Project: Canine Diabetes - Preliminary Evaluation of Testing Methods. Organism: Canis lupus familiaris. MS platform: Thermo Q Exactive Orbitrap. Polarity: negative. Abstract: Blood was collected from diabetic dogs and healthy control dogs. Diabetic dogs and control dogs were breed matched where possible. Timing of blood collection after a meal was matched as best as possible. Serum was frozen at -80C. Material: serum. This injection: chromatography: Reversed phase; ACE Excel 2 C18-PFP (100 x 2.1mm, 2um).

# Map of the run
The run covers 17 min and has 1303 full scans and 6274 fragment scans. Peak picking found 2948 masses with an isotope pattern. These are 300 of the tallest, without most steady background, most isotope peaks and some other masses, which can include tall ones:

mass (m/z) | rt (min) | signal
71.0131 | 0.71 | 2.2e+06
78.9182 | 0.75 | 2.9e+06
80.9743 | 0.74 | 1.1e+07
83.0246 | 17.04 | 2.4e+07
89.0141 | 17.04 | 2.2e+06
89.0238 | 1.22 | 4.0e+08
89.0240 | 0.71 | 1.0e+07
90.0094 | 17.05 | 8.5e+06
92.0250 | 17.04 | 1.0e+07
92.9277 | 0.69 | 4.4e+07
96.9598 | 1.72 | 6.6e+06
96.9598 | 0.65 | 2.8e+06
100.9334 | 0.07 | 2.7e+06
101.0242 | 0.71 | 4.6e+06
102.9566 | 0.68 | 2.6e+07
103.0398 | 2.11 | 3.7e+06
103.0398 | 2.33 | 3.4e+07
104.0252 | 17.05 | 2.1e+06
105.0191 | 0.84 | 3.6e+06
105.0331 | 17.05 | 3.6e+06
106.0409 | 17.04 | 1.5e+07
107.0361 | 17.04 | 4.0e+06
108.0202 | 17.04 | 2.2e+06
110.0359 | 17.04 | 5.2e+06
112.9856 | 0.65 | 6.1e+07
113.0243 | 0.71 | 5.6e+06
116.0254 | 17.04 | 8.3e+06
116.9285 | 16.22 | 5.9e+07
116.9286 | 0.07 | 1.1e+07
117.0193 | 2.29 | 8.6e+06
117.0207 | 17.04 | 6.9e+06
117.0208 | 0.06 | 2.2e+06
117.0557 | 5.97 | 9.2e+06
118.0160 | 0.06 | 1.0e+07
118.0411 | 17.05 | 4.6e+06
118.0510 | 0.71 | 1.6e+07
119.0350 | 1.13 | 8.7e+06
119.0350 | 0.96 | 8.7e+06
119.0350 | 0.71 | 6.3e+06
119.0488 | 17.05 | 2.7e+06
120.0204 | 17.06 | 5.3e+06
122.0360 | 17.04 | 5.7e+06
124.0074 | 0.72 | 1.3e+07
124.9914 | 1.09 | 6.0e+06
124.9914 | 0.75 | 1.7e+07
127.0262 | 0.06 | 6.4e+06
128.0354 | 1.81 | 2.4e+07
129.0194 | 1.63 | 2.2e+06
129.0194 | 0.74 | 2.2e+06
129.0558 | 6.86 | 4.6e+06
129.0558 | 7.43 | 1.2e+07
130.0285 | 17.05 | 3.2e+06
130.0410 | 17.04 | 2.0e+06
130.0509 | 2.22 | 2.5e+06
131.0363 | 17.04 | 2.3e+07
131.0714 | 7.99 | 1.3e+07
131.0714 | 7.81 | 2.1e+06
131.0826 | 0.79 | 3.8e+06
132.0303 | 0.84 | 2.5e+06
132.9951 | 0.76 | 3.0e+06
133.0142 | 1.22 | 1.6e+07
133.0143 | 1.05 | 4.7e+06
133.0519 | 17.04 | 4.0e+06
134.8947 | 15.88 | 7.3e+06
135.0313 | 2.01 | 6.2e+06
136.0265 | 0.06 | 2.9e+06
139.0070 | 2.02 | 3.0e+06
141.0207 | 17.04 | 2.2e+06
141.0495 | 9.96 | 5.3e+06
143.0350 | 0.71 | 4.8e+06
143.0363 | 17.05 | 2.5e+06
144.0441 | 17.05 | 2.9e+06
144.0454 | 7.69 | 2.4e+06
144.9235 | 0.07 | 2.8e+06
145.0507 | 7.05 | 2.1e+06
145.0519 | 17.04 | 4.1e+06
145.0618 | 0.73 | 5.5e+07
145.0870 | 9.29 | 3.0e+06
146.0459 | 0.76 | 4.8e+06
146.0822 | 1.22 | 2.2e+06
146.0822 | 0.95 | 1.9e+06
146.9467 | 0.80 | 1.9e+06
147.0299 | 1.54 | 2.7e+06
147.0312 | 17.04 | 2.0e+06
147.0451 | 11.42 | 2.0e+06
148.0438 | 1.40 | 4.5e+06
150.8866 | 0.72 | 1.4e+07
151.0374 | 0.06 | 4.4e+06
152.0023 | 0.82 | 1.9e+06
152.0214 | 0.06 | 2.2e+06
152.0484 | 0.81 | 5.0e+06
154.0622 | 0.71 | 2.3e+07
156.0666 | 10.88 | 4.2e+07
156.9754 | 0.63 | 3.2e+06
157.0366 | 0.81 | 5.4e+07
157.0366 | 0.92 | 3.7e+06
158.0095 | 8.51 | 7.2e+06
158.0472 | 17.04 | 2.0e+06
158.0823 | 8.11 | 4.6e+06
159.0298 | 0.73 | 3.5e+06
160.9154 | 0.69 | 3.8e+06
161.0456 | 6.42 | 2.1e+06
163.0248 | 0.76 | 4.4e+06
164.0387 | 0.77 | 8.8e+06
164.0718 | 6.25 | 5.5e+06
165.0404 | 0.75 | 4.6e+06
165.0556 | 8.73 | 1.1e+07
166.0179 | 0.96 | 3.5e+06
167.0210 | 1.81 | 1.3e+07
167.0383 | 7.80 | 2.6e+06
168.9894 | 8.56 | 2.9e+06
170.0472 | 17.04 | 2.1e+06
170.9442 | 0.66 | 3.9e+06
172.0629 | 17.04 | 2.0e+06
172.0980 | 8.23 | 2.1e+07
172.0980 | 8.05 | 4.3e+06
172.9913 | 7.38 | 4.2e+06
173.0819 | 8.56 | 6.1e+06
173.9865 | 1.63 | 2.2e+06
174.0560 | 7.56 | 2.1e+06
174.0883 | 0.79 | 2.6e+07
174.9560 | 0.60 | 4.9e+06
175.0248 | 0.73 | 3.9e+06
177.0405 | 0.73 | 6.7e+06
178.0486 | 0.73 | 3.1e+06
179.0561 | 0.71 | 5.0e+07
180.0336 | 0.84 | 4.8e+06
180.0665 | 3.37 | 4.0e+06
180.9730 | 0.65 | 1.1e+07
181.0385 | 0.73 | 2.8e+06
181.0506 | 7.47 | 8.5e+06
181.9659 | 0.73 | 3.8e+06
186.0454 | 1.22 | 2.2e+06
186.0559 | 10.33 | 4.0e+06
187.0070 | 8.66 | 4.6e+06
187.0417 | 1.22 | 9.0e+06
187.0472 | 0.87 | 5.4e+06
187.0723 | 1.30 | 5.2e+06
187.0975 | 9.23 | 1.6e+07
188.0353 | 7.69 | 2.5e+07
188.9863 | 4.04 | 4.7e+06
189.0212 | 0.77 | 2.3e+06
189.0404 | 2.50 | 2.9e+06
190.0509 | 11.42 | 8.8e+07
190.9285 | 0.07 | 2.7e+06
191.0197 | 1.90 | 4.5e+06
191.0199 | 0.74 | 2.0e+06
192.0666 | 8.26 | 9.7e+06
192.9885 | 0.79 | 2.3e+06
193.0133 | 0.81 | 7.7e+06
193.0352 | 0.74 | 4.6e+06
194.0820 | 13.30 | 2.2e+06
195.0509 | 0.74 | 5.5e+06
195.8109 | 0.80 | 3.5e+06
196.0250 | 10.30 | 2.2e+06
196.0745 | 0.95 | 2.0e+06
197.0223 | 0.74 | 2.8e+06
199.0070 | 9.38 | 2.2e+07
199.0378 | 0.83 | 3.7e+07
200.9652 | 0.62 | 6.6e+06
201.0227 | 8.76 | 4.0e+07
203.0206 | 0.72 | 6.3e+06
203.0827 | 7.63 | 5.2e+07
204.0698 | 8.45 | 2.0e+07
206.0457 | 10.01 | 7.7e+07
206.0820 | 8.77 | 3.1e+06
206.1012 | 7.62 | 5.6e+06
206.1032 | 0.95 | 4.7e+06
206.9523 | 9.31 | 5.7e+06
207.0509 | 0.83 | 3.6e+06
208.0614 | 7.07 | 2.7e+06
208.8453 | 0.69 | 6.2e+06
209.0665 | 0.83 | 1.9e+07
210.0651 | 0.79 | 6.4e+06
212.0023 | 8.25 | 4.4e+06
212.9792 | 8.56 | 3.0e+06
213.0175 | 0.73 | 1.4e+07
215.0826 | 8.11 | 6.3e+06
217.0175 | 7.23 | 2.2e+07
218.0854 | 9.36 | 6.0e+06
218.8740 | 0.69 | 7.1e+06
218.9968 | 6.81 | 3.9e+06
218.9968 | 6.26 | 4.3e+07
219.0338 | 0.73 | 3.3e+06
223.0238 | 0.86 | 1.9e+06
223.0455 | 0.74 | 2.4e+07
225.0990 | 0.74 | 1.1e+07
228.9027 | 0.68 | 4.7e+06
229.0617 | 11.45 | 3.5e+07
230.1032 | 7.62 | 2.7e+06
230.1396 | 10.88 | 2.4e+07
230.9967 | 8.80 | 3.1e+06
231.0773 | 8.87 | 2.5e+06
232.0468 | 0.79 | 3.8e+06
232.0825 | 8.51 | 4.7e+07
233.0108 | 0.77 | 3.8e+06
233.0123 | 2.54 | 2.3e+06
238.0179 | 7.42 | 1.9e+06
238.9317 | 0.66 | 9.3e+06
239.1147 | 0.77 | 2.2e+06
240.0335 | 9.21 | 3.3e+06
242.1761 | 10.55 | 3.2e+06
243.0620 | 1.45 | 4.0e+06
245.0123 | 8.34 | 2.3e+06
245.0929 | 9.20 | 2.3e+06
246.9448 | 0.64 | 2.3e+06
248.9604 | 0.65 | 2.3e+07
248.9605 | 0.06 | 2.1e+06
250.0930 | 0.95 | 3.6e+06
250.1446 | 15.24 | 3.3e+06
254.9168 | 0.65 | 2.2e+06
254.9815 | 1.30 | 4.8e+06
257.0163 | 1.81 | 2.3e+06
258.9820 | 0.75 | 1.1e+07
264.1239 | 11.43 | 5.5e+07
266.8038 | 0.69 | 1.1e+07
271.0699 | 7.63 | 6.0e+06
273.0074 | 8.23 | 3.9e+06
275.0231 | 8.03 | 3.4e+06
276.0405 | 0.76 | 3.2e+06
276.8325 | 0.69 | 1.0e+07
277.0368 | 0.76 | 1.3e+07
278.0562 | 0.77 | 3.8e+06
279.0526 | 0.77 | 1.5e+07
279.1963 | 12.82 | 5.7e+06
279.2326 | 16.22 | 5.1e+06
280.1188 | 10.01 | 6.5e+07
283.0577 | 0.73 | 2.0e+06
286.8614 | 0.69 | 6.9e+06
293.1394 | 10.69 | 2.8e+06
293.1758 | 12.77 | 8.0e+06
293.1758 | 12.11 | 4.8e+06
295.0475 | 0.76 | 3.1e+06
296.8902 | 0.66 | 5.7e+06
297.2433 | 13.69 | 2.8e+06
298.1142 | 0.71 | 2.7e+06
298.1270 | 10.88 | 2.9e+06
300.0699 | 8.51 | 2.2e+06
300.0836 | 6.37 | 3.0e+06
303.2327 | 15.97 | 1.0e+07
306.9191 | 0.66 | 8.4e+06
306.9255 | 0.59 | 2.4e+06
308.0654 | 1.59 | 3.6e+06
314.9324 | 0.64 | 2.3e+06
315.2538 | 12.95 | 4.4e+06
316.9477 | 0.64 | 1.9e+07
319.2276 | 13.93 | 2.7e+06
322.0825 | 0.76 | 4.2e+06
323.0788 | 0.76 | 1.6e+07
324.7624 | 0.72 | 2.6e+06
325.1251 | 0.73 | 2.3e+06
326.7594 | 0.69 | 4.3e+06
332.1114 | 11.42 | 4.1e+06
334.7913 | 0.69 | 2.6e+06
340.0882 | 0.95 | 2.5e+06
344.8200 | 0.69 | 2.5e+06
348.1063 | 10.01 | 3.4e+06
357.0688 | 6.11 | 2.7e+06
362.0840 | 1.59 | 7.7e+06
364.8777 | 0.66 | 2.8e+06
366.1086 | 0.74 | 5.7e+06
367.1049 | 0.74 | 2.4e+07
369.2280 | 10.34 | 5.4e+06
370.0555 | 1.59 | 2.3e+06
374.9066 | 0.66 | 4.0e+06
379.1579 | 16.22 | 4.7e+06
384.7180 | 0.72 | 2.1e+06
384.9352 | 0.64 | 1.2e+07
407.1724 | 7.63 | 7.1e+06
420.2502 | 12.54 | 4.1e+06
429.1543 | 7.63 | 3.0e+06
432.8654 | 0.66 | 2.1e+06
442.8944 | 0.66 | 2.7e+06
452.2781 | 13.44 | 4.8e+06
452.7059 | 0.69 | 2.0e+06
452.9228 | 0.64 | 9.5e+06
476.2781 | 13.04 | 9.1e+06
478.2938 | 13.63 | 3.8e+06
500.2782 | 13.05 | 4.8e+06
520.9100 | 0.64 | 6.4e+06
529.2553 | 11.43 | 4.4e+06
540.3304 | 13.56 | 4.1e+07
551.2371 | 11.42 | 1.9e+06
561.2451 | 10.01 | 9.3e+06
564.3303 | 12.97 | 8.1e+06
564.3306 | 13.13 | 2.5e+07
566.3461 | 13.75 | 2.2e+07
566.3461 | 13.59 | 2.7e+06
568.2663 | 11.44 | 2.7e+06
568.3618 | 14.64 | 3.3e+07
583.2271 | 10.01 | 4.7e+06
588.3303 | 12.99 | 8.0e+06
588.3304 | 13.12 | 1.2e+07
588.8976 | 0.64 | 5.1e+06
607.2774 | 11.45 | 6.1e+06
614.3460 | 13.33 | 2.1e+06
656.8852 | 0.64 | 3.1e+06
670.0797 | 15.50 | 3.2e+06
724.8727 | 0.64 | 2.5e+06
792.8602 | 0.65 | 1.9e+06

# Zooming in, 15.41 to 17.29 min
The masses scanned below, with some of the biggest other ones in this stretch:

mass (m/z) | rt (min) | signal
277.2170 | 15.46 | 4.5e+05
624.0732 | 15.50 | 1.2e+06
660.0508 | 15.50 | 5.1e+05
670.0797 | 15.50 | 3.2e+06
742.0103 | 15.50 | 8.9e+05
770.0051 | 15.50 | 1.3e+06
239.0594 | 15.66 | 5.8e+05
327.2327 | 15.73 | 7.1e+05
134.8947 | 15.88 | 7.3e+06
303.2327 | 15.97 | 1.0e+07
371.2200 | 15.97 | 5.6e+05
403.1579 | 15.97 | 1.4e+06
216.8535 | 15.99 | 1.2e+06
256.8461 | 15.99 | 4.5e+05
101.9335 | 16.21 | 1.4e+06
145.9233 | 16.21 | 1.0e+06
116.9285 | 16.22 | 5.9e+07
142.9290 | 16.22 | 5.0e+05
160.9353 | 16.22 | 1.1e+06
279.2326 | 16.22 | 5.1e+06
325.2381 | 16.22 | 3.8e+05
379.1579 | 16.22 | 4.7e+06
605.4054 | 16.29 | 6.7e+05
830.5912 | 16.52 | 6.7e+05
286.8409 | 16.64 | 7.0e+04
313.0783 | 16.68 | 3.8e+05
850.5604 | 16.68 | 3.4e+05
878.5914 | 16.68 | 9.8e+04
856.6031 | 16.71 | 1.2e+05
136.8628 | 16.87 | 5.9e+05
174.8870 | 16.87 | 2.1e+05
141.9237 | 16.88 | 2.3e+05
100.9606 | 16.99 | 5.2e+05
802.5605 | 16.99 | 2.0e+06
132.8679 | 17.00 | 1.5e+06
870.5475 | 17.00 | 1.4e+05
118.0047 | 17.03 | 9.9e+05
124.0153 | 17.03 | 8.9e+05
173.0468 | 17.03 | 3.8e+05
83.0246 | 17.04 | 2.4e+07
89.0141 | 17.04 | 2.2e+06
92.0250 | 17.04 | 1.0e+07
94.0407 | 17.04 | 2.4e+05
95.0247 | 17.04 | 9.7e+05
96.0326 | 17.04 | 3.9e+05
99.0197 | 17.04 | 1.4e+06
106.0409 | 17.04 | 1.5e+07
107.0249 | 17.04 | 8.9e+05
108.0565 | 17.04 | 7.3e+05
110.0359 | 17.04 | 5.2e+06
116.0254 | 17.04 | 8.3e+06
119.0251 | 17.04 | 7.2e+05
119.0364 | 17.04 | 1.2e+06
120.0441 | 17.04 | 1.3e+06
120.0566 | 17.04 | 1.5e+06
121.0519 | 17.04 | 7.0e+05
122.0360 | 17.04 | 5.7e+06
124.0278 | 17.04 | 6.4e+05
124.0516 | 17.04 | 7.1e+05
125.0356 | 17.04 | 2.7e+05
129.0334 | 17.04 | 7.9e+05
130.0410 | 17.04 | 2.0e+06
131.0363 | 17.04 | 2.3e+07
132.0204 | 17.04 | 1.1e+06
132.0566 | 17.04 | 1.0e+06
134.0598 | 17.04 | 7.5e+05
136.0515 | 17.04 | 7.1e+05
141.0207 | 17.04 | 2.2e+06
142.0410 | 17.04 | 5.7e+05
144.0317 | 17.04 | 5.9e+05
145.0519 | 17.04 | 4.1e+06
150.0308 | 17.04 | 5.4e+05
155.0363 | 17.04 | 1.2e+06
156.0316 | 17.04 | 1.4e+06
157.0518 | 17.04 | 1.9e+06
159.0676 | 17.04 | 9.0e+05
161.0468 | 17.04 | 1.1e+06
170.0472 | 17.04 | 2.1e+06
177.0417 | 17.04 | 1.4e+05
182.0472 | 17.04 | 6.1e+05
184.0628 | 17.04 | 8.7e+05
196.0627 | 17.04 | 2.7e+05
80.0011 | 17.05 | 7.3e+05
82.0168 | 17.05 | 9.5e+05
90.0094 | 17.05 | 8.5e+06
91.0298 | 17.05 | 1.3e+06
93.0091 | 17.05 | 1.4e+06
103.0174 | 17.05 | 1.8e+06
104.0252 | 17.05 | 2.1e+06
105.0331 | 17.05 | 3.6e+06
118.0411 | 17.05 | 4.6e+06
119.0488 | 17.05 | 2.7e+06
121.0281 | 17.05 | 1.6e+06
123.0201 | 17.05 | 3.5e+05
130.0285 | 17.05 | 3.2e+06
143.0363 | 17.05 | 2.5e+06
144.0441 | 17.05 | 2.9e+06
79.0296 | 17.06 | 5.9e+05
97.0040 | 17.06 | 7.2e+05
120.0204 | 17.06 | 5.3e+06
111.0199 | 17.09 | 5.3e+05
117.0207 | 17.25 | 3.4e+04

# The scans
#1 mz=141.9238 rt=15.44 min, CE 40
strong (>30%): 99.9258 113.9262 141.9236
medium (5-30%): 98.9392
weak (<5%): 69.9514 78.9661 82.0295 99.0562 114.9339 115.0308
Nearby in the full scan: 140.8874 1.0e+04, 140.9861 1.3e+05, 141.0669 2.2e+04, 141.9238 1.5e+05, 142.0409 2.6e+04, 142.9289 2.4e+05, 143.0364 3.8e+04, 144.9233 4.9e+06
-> Likely inorganic or metal-containing ion.

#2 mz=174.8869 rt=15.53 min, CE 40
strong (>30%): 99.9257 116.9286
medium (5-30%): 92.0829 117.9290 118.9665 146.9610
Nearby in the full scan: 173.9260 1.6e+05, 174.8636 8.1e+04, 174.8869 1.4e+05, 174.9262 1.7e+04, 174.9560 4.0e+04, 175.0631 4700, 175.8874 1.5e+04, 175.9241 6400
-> Likely inorganic or metal-containing ion. The spectrum may be mixed.

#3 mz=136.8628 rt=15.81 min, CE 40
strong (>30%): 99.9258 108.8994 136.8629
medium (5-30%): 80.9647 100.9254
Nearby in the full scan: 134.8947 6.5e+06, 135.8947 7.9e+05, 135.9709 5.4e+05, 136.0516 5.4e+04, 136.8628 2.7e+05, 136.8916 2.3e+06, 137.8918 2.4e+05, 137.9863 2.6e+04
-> Likely inorganic or metal-containing ion. The spectrum may be mixed.

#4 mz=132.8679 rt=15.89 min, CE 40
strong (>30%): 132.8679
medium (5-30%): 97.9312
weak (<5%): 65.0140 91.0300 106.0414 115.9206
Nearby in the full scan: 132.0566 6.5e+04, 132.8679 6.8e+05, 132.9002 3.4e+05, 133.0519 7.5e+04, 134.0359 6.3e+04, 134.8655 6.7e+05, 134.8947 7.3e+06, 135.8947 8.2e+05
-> No formula scored well. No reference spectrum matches.

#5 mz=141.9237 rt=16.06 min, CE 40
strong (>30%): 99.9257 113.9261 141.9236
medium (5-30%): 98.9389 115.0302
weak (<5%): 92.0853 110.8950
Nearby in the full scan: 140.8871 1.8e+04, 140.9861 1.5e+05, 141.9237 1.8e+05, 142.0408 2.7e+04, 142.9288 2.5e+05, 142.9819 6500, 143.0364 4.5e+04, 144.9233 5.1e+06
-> Likely inorganic or metal-containing ion.

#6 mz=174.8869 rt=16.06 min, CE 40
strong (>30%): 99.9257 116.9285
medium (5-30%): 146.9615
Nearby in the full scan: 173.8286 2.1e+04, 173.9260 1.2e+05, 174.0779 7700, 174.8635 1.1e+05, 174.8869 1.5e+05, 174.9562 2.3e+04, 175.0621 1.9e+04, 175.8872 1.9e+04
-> Likely inorganic or metal-containing ion.

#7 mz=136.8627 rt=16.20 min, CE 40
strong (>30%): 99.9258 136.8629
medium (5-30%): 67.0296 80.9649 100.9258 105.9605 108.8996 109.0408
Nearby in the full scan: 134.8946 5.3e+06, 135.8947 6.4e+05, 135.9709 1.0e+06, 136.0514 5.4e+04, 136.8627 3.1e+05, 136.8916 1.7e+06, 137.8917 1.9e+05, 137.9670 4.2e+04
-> Likely inorganic or metal-containing ion. The spectrum may be mixed.

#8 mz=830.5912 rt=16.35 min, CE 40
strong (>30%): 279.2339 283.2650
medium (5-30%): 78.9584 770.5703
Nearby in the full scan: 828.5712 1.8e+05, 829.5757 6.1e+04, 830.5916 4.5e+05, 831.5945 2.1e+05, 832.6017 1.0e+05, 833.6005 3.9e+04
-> Lipid: PC 18:0_18:2 (C44H84NO8P, [M+HCOO]-).
Assigned peaks: 78.9584 = O3P- | 279.2339 = C18H31O2- | 283.2650 = C18H35O2- | 770.5703 = C43H81NO8P- (C2H4O2 lost)

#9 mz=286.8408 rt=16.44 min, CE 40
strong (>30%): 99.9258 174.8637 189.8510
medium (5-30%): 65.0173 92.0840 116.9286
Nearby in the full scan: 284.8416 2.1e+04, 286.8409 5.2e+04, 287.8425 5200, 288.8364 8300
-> Likely inorganic or metal-containing ion.

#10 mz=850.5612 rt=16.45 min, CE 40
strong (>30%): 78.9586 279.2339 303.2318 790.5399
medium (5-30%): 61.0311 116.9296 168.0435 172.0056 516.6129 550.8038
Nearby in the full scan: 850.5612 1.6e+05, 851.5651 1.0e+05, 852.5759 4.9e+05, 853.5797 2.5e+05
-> Lipid: PC 18:2_20:4 (C46H80NO8P, [M+HCOO]-).
Assigned peaks: 78.9586 = O3P- | 168.0435 = C4H11NO4P- | 279.2339 = C18H31O2- | 790.5399 = C45H77NO8P- (C2H4O2 lost)

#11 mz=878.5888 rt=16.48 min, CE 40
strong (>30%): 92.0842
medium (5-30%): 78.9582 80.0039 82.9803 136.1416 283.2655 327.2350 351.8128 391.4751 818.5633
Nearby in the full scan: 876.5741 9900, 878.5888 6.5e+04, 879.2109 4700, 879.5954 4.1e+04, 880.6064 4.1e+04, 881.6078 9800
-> Tentative composition C49H85NO10P-. This scan alone may not settle the call. Much of the strong signal is not assigned to this ion.

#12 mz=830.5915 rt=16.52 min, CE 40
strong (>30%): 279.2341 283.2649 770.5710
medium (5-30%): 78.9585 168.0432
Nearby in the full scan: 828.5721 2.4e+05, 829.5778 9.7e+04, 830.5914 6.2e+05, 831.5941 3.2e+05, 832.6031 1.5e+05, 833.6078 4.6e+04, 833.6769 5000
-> Fragments are those of a phosphatidylcholine. Mass fits PC 18:0_18:2, C44H84NO8P, as [M+HCOO]-.
Assigned peaks: 78.9585 = O3P- | 168.0432 = C4H11NO4P- | 283.2649 = C18H35O2- | 770.5710 = C43H81NO8P- (C2H4O2 lost)

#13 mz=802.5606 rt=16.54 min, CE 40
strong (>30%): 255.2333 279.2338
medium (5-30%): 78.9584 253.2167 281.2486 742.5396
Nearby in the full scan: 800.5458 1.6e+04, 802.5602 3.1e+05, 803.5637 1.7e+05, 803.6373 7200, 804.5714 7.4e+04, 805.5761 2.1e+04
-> Level 3: PC 34:2 | C42H80NO8P | [M+HCOO]-.
Assigned peaks: 78.9584 = O3P- | 253.2167 = C16H29O2- | 255.2333 = C16H31O2- | 279.2338 = C18H31O2- | 281.2486 = C18H33O2- | 742.5396 = C41H77NO8P- (C2H4O2 lost)

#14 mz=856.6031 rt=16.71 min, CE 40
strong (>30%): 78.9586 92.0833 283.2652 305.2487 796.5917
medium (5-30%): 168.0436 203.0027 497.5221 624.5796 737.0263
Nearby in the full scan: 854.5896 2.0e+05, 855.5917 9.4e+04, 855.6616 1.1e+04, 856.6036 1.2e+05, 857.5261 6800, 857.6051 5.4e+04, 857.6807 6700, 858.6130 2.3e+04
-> C47H87NO10P-; most likely C46H86NO8P as [M+HCOO]-. No structure assigned. Class: Glycerophospholipids.
Assigned peaks: 78.9586 = O3P- | 168.0436 = C4H11NO4P- | 283.2652 = C18H35O2- | 305.2487 = C20H33O2-

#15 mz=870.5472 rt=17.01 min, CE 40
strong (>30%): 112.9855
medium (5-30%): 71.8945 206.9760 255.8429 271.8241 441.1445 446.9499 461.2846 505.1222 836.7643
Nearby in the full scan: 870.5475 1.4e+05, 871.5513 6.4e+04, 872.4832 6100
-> This mass peaks at the same time as that of scan 13, and together they fit one molecule, C42H80NO8P, as [M+HCOO]- there and [M+HCOO+HCOONa]- here. Going by this scan only: Tentative composition C46H81NO12P-. This ion alone may not settle the call. Much of the strong signal is not assigned to this ion.

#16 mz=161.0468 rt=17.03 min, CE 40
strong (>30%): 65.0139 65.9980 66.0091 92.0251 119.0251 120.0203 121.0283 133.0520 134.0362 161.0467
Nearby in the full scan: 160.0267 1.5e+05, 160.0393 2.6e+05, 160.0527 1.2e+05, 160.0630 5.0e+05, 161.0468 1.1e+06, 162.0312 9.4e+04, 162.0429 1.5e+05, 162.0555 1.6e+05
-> Composition C7H5N4O-; not identified further.
Assigned peaks: 65.0139 = C3HN2- (C4H4N2O lost) | 65.9980 = C3NO- (C4H5N3 lost) | 92.0251 = C4H2N3- (C3H3NO lost) | 121.0283 = C5H3N3O-• | 133.0520 = C6H5N4- (CO lost) | 134.0362 = C6H4N3O- (HCN lost) | 161.0467 = C7H5N4O- (precursor)

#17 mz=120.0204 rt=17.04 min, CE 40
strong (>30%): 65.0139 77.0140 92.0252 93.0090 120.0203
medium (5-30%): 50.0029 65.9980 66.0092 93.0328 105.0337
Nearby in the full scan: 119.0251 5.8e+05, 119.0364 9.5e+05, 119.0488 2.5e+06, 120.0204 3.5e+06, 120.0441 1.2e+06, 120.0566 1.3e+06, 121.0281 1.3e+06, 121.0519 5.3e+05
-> C5H2N3O-; most likely C5H3N3O as [M-H]-. No structure assigned.
Assigned peaks: 50.0029 = C3N- (C2H2N2O lost) | 65.0139 = C3HN2- (C2HNO lost) | 65.9980 = C3NO- (C2H2N2 lost) | 77.0140 = C4HN2- (HNCO lost) | 92.0252 = C4H2N3- (CO lost) | 93.0090 = C4HN2O- (HCN lost) | 120.0203 = C5H2N3O- (precursor)

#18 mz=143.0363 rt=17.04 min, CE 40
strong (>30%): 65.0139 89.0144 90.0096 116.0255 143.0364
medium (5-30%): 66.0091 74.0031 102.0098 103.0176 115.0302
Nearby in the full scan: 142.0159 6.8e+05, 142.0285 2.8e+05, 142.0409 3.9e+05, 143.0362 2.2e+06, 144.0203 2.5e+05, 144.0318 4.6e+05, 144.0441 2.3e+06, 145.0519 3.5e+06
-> C7H3N4-; most likely C7H4N4 as [M-H]-. No structure assigned.
Assigned peaks: 65.0139 = C3HN2- (C4H2N2 lost) | 90.0096 = C4N3- (C3H3N lost) | 143.0364 = C7H3N4- (precursor)

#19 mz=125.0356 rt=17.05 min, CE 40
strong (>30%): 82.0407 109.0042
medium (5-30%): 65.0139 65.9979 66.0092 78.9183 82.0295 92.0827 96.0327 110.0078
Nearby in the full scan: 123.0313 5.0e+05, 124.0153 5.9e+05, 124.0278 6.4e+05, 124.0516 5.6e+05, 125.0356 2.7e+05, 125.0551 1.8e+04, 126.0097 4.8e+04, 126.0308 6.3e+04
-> Composition C5H5N2O2-; not identified further.
Assigned peaks: 65.0139 = C3HN2- (C2H4O2 lost) | 65.9979 = C3NO- (C2H5NO lost) | 82.0295 = C4H4NO- (HNCO lost) | 109.0042 = C4HN2O2- (CH4 lost)

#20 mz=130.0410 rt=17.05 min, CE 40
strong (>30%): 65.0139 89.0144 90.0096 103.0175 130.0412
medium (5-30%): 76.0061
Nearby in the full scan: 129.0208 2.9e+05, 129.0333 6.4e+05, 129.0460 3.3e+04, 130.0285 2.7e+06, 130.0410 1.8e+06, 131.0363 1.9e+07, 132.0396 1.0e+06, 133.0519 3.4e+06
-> C7H4N3-; most likely C7H5N3 as [M-H]-. No structure assigned.
Possible structures for C7H5N3 [M-H]- (probability): 2-(1,3-dihydropyrrol-2-ylidene)propanedinitrile, N#CC(C#N)=C1CC=CN1 0.16 | 2-methylprop-1-ene-1,1,3-tricarbonitrile, CC(CC#N)=C(C#N)C#N 0.10 | but-3-ene-1,1,1-tricarbonitrile, C=CCC(C#N)(C#N)C#N 0.04 | none of these 0.70
Assigned peaks: 65.0139 = C3HN2- (C4H3N lost) | 90.0096 = C4N3- (C3H4 lost) | 130.0412 = C7H4N3- (precursor)

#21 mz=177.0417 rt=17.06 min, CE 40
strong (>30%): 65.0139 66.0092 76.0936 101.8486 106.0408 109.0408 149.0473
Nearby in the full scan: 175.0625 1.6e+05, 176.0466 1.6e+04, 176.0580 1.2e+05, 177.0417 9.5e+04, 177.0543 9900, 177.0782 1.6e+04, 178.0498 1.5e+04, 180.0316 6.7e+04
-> Composition C7H5N4O2-; not identified further.
Assigned peaks: 65.0139 = C3HN2- | 106.0408 = C5H4N3- (C2HNO2 lost) | 109.0408 = C5H5N2O- (C2N2O lost) | 149.0473 = C6H5N4O- (CO lost)

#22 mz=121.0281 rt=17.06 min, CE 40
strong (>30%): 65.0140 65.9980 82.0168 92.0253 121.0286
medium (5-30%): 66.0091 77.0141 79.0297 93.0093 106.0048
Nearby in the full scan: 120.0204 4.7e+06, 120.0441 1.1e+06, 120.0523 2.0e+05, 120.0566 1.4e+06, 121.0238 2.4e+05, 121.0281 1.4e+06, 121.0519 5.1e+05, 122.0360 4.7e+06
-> Elutes with scan 16, which has this ion among its fragments, so it may be a piece formed before the scan. Without that clue: No formula scored well. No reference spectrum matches.

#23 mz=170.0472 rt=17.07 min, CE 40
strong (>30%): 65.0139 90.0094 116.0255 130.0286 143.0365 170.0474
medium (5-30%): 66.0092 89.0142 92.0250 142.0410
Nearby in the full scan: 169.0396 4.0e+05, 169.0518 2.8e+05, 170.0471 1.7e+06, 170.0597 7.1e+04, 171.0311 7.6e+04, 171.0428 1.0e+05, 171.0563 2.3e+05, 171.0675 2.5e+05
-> C8H4N5-; most likely C8H5N5 as [M-H]-. No structure assigned.
Assigned peaks: 65.0139 = C3HN2- | 90.0094 = C4N3- (C4H4N2 lost) | 92.0250 = C4H2N3- (C4H2N2 lost) | 170.0474 = C8H4N5- (precursor)

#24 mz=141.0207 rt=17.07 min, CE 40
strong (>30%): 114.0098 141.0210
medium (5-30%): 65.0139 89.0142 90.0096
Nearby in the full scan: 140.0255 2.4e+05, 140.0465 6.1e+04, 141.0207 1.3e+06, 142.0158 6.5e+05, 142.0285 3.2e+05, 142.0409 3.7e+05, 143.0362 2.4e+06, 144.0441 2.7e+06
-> C7HN4-; most likely C7H2N4 as [M-H]-. No structure assigned.
Possible structures for C7H2N4 [M-H]- (probability): cyclopropane-1,1,2,2-tetracarbonitrile, N#CC1(C#N)CC1(C#N)C#N 0.08 | prop-1-ene-1,1,3,3-tetracarbonitrile, N#CC(C#N)=CC(C#N)C#N 0.06 | prop-1-ene-1,1,2,3-tetracarbonitrile, N#CCC(C#N)=C(C#N)C#N 0.06 | none of these 0.80

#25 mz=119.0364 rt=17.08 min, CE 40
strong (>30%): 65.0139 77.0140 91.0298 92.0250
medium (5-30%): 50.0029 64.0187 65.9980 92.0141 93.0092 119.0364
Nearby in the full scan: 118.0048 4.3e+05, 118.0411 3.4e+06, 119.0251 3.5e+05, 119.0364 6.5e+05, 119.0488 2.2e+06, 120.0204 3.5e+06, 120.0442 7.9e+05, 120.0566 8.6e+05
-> C5H3N4-; most likely C5H4N4 as [M-H]-. No structure assigned.
Assigned peaks: 50.0029 = C3N- (C2H3N3 lost) | 64.0187 = C4H2N- (CHN3 lost) | 65.0139 = C3HN2- (C2H2N2 lost) | 77.0140 = C4HN2- (CH2N2 lost) | 92.0250 = C4H2N3- (HCN lost) | 119.0364 = C5H3N4- (precursor)

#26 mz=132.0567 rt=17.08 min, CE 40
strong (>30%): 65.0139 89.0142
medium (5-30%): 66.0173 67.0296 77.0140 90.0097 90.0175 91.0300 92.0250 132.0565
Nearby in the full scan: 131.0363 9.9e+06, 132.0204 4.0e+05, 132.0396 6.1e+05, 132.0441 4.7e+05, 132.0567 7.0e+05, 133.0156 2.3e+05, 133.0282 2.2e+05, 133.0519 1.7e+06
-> C7H6N3-; most likely C7H7N3 as [M-H]-. No structure assigned.
Assigned peaks: 65.0139 = C3HN2- (C4H5N lost) | 67.0296 = C3H3N2- (C4H3N lost) | 77.0140 = C4HN2- (C3H5N lost) | 90.0097 = C4N3- (C3H6 lost) | 91.0300 = C5H3N2- (C2H3N lost) | 92.0250 = C4H2N3- (C3H4 lost) | 132.0565 = C7H6N3- (precursor)

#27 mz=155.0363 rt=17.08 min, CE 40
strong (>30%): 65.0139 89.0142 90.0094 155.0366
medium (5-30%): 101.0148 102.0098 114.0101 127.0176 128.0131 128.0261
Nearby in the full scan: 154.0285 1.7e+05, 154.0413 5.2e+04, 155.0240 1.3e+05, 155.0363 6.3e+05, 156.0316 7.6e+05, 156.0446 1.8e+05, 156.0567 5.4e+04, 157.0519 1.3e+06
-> Composition C8H3N4-; not identified further.
Assigned peaks: 90.0094 = C4N3- (C4H3N lost) | 155.0366 = C8H3N4- (precursor)

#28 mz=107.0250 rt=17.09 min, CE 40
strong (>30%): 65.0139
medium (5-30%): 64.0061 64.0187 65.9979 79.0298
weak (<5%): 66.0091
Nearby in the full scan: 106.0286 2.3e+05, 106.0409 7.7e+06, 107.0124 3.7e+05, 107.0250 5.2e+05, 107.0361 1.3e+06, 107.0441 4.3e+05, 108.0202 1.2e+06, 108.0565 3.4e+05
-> C5H3N2O-; most likely C5H4N2O as [M-H]-. No structure assigned.
Possible structures for C5H4N2O [M-H]- (probability): 2-(1-hydroxyethylidene)propanedinitrile, CC(O)=C(C#N)C#N 0.11 | 5-methyl-1,2-oxazole-4-carbonitrile, Cc1oncc1C#N 0.04 | none of these 0.85
Assigned peaks: 64.0061 = C3N2-• | 64.0187 = C4H2N- (HNCO lost) | 65.0139 = C3HN2- (C2H2O lost) | 65.9979 = C3NO- (C2H3N lost) | 79.0298 = C4H3N2- (CO lost)

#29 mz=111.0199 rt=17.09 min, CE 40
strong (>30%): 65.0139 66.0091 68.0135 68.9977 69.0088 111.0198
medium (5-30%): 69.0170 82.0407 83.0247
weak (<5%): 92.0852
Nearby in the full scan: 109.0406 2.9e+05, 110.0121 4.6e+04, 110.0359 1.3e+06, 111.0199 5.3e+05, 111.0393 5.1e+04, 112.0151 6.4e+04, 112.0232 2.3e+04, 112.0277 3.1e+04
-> Composition C4H3N2O2-; not identified further.
Assigned peaks: 65.0139 = C3HN2- (CH2O2 lost) | 68.0135 = C3H2NO- (HNCO lost) | 68.9977 = C3HO2- (CH2N2 lost) | 69.0088 = C2HN2O- (C2H2O lost) | 83.0247 = C3H3N2O- (CO lost) | 111.0198 = C4H3N2O2- (precursor)

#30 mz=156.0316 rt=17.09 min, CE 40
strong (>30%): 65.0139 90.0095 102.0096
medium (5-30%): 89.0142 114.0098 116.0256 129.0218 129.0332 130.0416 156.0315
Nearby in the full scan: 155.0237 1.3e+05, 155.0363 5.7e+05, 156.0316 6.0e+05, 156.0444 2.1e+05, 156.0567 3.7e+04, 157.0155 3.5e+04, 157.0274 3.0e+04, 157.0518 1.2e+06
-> Tentative composition C7H2N5-.
Assigned peaks: 90.0095 = C4N3- (C3H2N2 lost)

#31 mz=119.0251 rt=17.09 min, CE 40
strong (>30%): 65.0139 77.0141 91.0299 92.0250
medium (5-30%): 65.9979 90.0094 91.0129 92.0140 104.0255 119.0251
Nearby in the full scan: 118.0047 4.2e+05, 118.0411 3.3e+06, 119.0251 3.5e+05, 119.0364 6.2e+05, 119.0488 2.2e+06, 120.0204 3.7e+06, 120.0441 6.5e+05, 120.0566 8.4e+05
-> Composition C6H3N2O-; not identified further.
Assigned peaks: 65.0139 = C3HN2- (C3H2O lost) | 65.9979 = C3NO- (C3H3N lost) | 77.0141 = C4HN2- (C2H2O lost) | 91.0299 = C5H3N2- (CO lost) | 119.0251 = C6H3N2O- (precursor)

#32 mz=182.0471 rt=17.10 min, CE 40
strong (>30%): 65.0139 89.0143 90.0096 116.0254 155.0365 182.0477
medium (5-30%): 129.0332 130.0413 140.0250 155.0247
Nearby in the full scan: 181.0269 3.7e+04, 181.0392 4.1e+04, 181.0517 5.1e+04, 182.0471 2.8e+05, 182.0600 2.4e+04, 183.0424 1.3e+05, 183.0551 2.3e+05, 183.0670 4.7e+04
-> Composition C9H4N5-; not identified further.
Assigned peaks: 65.0139 = C3HN2- | 90.0096 = C4N3- (C5H4N2 lost) | 182.0477 = C9H4N5- (precursor)

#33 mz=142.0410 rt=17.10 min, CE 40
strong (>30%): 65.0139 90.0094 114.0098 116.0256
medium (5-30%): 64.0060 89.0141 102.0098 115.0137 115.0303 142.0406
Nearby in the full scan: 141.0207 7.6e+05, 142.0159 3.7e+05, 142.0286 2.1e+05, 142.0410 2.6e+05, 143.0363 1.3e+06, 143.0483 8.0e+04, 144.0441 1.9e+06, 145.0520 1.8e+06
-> Composition C8H4N3-; not identified further.
Assigned peaks: 65.0139 = C3HN2- (C5H3N lost) | 90.0094 = C4N3- (C4H4 lost) | 142.0406 = C8H4N3- (precursor)

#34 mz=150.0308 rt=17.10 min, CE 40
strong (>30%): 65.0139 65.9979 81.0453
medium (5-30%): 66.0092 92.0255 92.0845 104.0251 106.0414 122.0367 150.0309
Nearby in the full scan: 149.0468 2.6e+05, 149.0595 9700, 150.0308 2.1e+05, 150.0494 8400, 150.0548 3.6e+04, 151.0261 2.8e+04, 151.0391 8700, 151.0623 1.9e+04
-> Composition C6H4N3O2-; not identified further.
Assigned peaks: 65.0139 = C3HN2- (C3H3NO2 lost) | 65.9979 = C3NO- (C3H4N2O lost) | 92.0255 = C4H2N3- (C2H2O2 lost) | 106.0414 = C5H4N3- (CO2 lost) | 122.0367 = C5H4N3O- (CO lost) | 150.0309 = C6H4N3O2- (precursor)

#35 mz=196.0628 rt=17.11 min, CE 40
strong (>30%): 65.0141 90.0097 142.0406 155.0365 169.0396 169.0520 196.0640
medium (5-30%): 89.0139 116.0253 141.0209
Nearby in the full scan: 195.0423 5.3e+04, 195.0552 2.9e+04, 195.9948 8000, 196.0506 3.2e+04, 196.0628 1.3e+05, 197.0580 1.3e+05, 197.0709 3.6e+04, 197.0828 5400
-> Composition C10H6N5-; not identified further.
Assigned peaks: 65.0141 = C3HN2- | 90.0097 = C4N3- | 169.0520 = C9H5N4- (HCN lost) | 196.0640 = C10H6N5- (precursor)

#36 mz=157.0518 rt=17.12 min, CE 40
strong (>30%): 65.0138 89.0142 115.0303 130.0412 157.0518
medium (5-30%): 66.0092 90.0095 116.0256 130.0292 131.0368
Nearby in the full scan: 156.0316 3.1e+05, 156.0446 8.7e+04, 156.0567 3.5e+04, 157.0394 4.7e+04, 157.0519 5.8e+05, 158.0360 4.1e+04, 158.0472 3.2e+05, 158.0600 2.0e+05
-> C8H5N4-; most likely C8H6N4 as [M-H]-. No structure assigned.
Assigned peaks: 65.0138 = C3HN2- (C5H4N2 lost) | 90.0095 = C4N3- (C4H5N lost) | 130.0412 = C7H4N3- (HCN lost) | 157.0518 = C8H5N4- (precursor)

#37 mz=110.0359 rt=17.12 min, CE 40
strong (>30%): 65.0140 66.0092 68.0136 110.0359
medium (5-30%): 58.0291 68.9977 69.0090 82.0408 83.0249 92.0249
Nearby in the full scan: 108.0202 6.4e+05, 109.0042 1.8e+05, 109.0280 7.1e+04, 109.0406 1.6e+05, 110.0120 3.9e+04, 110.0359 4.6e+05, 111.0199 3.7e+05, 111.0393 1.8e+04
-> C4H4N3O-; most likely C4H5N3O as [M-H]-. No structure assigned.
Assigned peaks: 65.0140 = C3HN2- (CH3NO lost) | 68.0136 = C3H2NO- (CH2N2 lost) | 69.0090 = C2HN2O- (C2H3N lost) | 82.0408 = C3H4N3- (CO lost) | 83.0249 = C3H3N2O- (HCN lost) | 92.0249 = C4H2N3- (H2O lost) | 110.0359 = C4H4N3O- (precursor)

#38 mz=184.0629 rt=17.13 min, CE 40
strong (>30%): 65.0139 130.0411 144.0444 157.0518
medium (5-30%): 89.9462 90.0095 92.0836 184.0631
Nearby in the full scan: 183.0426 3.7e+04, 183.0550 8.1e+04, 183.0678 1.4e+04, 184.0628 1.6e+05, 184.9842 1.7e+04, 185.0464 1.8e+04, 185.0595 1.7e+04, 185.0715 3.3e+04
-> C9H6N5-; most likely C9H7N5 as [M-H]-. No structure assigned.
Assigned peaks: 65.0139 = C3HN2- | 90.0095 = C4N3- (C5H6N2 lost) | 130.0411 = C7H4N3- (C2H2N2 lost) | 144.0444 = C7H4N4-• | 157.0518 = C8H5N4- (HCN lost) | 184.0631 = C9H6N5- (precursor)

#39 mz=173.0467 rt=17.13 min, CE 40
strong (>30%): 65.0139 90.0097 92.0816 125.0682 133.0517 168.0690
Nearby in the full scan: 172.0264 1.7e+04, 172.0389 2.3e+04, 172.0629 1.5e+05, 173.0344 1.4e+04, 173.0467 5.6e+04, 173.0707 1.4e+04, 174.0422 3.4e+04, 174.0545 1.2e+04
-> C8H5N4O-; most likely C8H6N4O as [M-H]-. No structure assigned. This scan alone may not settle the call.
Assigned peaks: 65.0139 = C3HN2- | 90.0097 = C4N3- (C4H5NO lost)

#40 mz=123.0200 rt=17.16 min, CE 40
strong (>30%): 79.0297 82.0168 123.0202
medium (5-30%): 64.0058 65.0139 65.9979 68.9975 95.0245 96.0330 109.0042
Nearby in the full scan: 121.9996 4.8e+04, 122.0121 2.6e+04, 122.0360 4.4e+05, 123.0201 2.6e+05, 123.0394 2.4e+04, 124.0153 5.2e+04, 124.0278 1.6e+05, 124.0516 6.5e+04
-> Composition C5H3N2O2-; not identified further.
Assigned peaks: 65.0139 = C3HN2- (C2H2O2 lost) | 65.9979 = C3NO- (C2H3NO lost) | 68.9975 = C3HO2- (C2H2N2 lost) | 79.0297 = C4H3N2- (CO2 lost) | 82.0168 = C3H2N2O-• | 95.0245 = C4H3N2O- (CO lost) | 109.0042 = C4HN2O2- (CH2 lost) | 123.0202 = C5H3N2O2- (precursor)

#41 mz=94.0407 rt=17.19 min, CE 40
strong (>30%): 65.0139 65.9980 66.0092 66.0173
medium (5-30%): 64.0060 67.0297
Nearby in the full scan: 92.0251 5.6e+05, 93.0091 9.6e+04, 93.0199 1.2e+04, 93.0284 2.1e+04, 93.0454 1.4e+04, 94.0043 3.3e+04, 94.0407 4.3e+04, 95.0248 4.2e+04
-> Precursor loses HCN to 67.0297, C2H4 to 66.0092. No formula scored well. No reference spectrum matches.

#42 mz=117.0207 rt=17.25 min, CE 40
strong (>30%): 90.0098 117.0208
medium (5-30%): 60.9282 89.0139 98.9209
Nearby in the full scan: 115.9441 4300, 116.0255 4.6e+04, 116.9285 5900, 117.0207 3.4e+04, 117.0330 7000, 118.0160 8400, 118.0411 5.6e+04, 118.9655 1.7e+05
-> Composition C5HN4-; not identified further.
Assigned peaks: 90.0098 = C4N3- (HCN lost) | 117.0208 = C5HN4- (precursor)

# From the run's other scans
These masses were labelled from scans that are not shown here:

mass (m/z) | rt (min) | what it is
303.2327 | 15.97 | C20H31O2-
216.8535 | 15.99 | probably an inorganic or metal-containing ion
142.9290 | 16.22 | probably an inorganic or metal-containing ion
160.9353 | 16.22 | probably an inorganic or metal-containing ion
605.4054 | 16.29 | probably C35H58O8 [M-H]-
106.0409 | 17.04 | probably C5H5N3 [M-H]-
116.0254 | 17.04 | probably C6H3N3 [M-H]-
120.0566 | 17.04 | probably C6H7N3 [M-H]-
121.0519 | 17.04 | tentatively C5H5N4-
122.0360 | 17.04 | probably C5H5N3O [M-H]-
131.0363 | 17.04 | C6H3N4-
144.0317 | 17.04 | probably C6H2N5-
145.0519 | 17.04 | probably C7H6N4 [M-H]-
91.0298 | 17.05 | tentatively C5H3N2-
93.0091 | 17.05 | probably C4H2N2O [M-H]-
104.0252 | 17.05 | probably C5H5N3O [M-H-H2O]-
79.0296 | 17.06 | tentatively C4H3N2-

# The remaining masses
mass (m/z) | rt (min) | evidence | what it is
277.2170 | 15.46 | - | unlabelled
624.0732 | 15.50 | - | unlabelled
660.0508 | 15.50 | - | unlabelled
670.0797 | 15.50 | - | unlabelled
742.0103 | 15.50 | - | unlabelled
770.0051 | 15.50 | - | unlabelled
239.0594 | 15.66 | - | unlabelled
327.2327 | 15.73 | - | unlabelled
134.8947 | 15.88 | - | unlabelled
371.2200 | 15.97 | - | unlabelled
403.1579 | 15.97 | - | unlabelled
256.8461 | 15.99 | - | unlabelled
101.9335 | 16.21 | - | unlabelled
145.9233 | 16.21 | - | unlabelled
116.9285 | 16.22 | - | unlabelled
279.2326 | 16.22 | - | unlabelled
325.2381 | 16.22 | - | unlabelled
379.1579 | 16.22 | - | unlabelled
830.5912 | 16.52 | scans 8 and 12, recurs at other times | PC 18:0_18:2, C44H84NO8P [M+HCOO]- (perhaps background, or a peak's tail)
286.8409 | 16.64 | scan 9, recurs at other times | probably an inorganic or metal-containing ion (perhaps background, or a peak's tail)
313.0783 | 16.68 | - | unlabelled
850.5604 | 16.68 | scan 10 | PC 18:2_20:4, C46H80NO8P [M+HCOO]-
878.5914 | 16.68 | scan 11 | tentatively C49H85NO10P- (the spectrum may be mixed)
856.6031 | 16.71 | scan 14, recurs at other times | probably C46H86NO8P [M+HCOO]- (perhaps background, or a peak's tail)
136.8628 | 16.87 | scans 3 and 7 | probably an inorganic or metal-containing ion
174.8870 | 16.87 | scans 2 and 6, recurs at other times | probably an inorganic or metal-containing ion (perhaps background, or a peak's tail)
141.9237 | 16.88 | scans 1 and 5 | probably an inorganic or metal-containing ion
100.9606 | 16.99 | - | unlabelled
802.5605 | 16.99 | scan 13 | PC 34:2, C42H80NO8P [M+HCOO]-
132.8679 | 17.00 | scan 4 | unlabelled
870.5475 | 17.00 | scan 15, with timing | tentatively C46H81NO12P- (the spectrum may be mixed), though it may just be [M+HCOO+HCOONa]- of the molecule that gives 802.5605 (PC 34:2)
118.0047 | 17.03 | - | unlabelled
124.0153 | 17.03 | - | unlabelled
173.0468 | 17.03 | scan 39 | probably C8H6N4O [M-H]-
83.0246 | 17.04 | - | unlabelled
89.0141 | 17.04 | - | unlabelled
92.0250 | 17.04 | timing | probably [M-H-H2O]- of the molecule that gives 110.0359 (C4H5N3O)
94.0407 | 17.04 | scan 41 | unlabelled
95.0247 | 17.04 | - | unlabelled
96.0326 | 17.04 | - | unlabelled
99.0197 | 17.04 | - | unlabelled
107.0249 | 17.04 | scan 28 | probably C5H4N2O [M-H]-
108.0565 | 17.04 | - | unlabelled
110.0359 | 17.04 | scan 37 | probably C4H5N3O [M-H]-
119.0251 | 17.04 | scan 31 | C6H3N2O-
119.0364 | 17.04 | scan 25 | probably C5H4N4 [M-H]-
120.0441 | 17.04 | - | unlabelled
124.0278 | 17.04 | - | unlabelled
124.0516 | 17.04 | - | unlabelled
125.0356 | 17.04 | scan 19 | C5H5N2O2-
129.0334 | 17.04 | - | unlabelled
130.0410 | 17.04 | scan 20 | probably C7H5N3 [M-H]-
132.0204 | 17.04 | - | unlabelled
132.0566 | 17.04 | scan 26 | probably C7H7N3 [M-H]-
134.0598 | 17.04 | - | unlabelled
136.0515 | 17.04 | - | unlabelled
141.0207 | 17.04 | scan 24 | probably C7H2N4 [M-H]-
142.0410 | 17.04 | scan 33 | C8H4N3-
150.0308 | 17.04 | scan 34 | C6H4N3O2-
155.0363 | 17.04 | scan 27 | C8H3N4-
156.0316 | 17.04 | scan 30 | tentatively C7H2N5-
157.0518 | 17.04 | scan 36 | probably C8H6N4 [M-H]-
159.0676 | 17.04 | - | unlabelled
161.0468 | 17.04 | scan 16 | C7H5N4O-
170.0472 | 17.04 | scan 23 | probably C8H5N5 [M-H]-
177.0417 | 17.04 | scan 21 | C7H5N4O2-
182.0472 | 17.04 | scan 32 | C9H4N5-
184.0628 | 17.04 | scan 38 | probably C9H7N5 [M-H]-
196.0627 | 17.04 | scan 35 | C10H6N5-
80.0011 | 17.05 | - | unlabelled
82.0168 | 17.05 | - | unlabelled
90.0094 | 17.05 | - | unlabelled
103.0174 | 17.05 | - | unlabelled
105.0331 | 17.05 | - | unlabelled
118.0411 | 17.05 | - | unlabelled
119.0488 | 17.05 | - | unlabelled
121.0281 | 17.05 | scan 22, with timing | probably an in-source fragment of the molecule that gives 161.0468 (C7H5N4O-)
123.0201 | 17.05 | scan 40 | C5H3N2O2-
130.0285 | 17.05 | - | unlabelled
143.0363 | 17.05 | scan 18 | probably C7H4N4 [M-H]-
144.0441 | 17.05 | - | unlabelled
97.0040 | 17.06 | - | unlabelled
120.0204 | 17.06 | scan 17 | probably C5H3N3O [M-H]-
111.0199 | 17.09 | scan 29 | C4H3N2O2-
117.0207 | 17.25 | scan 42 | C5HN4-

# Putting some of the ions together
- At 17.04 min, 2 masses probably come from one molecule, C4H5N3O: 110.0359 [M-H]- and 92.0250 [M-H-H2O]-.